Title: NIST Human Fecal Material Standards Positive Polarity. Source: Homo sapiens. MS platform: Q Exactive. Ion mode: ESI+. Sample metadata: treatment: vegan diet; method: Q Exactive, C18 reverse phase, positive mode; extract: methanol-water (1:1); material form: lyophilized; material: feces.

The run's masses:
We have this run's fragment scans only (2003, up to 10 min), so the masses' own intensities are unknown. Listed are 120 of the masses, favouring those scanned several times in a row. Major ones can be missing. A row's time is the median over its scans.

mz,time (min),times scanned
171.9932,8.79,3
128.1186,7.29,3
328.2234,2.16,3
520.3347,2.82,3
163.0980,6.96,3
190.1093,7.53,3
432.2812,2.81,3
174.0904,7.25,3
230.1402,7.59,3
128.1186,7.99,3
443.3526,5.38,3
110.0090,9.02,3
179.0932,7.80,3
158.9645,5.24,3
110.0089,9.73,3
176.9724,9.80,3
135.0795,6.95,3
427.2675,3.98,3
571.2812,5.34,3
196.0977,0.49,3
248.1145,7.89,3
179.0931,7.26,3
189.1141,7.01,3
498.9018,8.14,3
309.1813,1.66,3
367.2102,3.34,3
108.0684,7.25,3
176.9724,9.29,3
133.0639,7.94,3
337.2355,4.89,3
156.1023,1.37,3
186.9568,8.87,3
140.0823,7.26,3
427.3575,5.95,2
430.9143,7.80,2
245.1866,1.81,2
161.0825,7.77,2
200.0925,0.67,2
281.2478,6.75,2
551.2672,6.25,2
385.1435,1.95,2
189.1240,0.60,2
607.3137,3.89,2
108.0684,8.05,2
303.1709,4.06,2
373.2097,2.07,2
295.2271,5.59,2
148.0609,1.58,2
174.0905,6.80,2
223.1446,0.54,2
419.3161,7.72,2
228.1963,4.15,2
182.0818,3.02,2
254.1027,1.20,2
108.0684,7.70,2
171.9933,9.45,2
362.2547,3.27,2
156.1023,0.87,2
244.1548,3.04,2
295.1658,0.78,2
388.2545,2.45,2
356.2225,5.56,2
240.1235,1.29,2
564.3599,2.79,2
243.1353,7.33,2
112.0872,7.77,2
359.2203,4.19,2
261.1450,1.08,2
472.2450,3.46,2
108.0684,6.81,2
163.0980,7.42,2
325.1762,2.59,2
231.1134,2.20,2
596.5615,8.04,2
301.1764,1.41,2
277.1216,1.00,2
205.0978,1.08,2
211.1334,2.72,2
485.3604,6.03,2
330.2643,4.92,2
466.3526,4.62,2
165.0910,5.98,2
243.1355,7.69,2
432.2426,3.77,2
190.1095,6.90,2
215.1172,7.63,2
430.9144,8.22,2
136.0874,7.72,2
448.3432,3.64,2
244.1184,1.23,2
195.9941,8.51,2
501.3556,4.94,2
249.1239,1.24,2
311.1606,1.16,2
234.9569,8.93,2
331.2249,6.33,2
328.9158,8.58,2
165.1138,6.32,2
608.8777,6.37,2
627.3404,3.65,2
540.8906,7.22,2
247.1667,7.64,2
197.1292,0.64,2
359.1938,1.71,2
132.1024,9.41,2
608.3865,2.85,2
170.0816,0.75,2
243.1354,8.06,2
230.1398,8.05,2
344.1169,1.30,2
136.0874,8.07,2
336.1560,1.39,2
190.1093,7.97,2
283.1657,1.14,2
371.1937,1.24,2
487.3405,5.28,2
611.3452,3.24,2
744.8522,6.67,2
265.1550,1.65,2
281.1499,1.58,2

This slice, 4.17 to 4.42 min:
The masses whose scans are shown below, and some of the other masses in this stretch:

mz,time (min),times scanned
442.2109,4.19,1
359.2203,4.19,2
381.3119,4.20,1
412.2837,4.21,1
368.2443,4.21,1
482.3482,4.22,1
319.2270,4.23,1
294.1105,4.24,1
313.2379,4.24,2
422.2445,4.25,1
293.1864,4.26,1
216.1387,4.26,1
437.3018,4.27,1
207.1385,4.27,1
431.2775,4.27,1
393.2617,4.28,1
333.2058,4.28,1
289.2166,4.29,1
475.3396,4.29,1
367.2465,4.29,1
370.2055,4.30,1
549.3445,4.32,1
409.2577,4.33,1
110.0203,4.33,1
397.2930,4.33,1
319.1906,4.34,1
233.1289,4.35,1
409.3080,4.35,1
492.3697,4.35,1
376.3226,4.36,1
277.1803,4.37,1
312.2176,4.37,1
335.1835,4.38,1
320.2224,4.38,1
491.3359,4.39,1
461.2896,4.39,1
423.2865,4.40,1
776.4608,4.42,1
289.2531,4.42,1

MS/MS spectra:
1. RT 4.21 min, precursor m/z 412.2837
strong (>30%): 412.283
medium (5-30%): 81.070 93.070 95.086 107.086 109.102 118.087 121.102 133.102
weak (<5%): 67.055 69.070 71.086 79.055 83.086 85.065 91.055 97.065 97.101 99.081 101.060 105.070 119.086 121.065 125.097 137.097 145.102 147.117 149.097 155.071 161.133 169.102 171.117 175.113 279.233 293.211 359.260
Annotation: By mass alone: 133.102 C10H13+, 121.102 C9H13+, 118.087 C5H12NO2+, 95.086 C7H11+, 81.070 C6H9+. Formula candidates: C19H43NO6P+, score 0.44; C26H38NO3+, score 0.16. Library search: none.

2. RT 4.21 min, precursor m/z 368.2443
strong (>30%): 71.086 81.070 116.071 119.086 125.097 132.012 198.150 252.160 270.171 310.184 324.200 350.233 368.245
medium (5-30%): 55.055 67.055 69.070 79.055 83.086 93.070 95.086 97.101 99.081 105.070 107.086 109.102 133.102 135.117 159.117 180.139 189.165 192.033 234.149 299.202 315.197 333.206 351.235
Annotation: The ion is C20H34NO5+.

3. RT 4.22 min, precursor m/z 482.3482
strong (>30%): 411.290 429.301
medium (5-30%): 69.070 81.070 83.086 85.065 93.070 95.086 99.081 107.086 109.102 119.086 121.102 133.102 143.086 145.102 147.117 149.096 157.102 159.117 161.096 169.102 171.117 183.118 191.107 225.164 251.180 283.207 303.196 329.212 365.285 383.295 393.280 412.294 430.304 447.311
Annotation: C27H48NO6+; most likely C27H44O6 as [M+NH4]+. No structure assigned. Likely class: Steroids and steroid derivatives.
Chance of each structure for C27H44O6 [M+NH4]+:
15% Ecdysone, CC(C(O)CCC(C)(C)O)C1CCC2(O)C3=CC(=O)C4CC(O)C(O)CC4(C)C3CCC12C
8% Ponasterone A, CC(C)CCC(O)C(C)(O)C1CCC2(O)C3=CC(=O)C4CC(O)C(O)CC4(C)C3CCC12C
3% CC(=CCCC(C)C1CCC2C3C(O)CC4CC(O)CC(O)C4(C)C3CC(O)C12C)C(=O)O
74% none of these

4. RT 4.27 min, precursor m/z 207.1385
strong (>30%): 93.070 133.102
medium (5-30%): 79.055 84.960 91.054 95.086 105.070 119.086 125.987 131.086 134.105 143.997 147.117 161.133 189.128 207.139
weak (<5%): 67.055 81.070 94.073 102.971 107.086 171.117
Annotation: The ion is C13H19O2+.

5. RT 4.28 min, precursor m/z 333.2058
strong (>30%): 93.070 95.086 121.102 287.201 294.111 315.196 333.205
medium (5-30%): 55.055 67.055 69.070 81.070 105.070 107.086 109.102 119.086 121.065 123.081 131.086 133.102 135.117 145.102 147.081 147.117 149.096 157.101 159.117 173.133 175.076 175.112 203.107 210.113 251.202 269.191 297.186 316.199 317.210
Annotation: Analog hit: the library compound | CC1CCC2(CO)C(C(=O)O)=CCCC2C1(C)CCC(CO)CCO | [M+H-2H2O]+ | delta +13.9793 | +O -H2. (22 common, 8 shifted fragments) Ion formula C20H29O4+. Treat the relationship as a lead only.

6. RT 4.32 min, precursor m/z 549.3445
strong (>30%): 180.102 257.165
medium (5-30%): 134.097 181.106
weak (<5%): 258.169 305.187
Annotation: By mass alone: 134.097 C9H12N+. Formula candidates: C32H45N4O4+, score 0.23. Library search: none.

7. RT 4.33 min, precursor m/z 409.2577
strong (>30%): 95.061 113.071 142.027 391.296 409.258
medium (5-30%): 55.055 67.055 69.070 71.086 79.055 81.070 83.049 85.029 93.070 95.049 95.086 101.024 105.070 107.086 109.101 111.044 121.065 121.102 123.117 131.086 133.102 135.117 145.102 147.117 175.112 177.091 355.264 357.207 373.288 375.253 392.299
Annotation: Best ion formula, uncertain: C23H37O6+. The call may need more than this one scan.

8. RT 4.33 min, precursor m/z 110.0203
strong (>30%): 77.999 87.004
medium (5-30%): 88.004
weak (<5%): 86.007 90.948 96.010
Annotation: Reads as inorganic or metal-containing ion. This scan alone may not settle the call.

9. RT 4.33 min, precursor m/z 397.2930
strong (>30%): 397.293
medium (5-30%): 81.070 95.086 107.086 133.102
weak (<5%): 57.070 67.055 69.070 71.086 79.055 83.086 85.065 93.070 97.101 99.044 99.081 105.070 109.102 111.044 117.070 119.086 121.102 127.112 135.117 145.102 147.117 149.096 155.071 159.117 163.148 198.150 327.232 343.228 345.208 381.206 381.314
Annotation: C21H42NaO5+; most likely C21H42O5 as [M+Na]+. No structure assigned. This ion alone may not settle the call.

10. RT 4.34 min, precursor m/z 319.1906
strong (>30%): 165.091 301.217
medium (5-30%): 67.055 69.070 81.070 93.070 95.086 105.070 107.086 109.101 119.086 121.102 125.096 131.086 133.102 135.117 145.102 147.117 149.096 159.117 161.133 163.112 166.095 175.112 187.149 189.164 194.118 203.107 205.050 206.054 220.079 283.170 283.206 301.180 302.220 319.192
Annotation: Mass differences fit H2O to 301.180, 2 H2O to 283.170. C19H27O4+; most likely C19H26O4 as [M+H]+. No structure assigned.
Chance of each structure for C19H26O4 [M+H]+:
12% Cc1c(C)c2c(c(C)c1O)C=CC(C)(CCCC(C)C(=O)O)O2 (in silico)
88% none of these

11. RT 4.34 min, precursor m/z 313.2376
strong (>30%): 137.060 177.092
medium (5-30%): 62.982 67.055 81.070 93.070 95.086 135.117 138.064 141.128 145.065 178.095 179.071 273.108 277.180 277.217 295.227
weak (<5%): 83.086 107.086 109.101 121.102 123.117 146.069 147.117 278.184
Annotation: Mass differences fit 2 H2O to 277.217. C18H33O4+; most likely C18H32O4 as [M+H]+. No structure assigned. Some main peaks are unassigned, so the spectrum may be mixed.

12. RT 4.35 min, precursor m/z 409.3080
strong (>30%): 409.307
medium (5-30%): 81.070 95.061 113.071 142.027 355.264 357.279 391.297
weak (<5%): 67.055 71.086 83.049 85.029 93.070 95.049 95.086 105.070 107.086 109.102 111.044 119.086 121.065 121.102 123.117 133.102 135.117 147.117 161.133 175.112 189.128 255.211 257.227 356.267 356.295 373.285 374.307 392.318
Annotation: Mass differences fit H2O to 391.297. By mass alone: 121.065 C8H9O+, 113.071 C5H9N2O+, 107.086 C8H11+, 95.061 C5H7N2+, 81.070 C6H9+. Formula candidates: C23H41N2O4+, score 0.74. The first would be C23H40N2O4 as [M+H]+. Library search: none.

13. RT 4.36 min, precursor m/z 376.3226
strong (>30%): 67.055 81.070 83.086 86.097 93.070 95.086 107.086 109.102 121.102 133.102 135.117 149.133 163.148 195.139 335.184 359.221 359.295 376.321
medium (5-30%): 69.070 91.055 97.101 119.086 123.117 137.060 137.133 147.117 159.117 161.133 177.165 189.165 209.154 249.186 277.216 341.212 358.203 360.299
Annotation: C24H42NO2+; most likely C24H41NO2 as [M+H]+. No structure assigned. Likely class: Steroids and steroid derivatives.
Chance of each structure for C24H41NO2 [M+H]+:
11% CC(CCC(=O)O)C1CCC2C3CCC4CC(N)CCC4(C)C3CCC12C (in silico)
4% CC(CCC(=O)O)C1C(N)CC2C3CCC4CCCCC4(C)C3CCC21C
3% CC(C(N)CC(=O)O)C1CCC2C3CCC4CCCCC4(C)C3CCC12C
3% CC(CCC(=O)ON)C1CCC2C3CCC4CCCCC4(C)C3CCC12C
79% none of these

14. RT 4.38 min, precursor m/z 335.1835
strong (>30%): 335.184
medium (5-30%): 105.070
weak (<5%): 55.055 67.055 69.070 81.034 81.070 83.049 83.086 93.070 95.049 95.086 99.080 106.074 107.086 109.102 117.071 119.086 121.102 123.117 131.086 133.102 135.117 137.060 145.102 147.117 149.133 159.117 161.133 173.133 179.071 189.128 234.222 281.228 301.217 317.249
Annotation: C17H28NaO5+; most likely C17H28O5 as [M+Na]+. No structure assigned.

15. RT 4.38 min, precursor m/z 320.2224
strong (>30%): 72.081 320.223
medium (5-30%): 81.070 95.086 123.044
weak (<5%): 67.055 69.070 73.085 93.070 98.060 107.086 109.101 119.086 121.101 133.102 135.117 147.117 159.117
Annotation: The ion is C19H30NO3+. This scan alone may not settle the call.

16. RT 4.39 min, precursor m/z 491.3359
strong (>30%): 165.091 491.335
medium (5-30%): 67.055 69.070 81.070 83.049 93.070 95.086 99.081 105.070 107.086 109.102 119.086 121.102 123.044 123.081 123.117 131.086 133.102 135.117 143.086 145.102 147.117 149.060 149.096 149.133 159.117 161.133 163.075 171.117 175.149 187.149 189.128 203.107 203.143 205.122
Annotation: Best ion formula, uncertain: C29H47O6+. This ion alone may not settle the call.

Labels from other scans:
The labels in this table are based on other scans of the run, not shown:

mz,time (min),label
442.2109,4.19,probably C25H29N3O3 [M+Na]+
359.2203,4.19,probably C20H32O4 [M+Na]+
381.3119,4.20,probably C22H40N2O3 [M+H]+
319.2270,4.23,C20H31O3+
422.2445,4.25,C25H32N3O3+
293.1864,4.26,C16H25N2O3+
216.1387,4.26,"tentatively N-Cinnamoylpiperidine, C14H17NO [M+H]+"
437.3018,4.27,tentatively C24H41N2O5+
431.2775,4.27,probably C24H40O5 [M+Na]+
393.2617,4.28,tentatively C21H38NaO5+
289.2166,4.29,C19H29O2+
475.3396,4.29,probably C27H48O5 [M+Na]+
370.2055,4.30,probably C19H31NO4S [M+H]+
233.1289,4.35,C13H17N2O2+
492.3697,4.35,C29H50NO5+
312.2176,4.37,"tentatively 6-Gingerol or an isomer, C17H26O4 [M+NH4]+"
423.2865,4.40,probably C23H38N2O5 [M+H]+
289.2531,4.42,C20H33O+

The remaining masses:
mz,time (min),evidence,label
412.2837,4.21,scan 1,unknown
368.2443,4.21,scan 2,C20H34NO5+
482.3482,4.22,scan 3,probably C27H44O6 [M+NH4]+
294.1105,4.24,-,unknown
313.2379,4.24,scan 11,probably C18H32O4 [M+H]+ (the spectrum may be mixed)
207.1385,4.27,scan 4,C13H19O2+
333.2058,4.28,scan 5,C20H29O4+
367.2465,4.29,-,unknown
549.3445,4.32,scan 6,unknown
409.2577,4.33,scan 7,tentatively C23H37O6+
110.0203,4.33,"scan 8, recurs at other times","probably an inorganic or metal-containing ion (perhaps background, or a peak's tail)"
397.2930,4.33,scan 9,probably C21H42O5 [M+Na]+
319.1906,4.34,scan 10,probably C19H26O4 [M+H]+
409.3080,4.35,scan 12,unknown
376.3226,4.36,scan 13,probably C24H41NO2 [M+H]+
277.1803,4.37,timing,probably [M+H-H2O]+ of the molecule that gives 312.2176 (tentatively 6-Gingerol or an isomer)
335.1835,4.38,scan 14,probably C17H28O5 [M+Na]+
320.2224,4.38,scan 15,probably C19H30NO3+
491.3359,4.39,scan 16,tentatively C29H47O6+
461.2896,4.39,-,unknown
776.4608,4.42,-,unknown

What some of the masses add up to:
- At 4.37 min, 2 masses probably come from one molecule, tentatively 6-Gingerol or an isomer (C17H26O4): 312.2176 [M+NH4]+ and 277.1803 [M+H-H2O]+.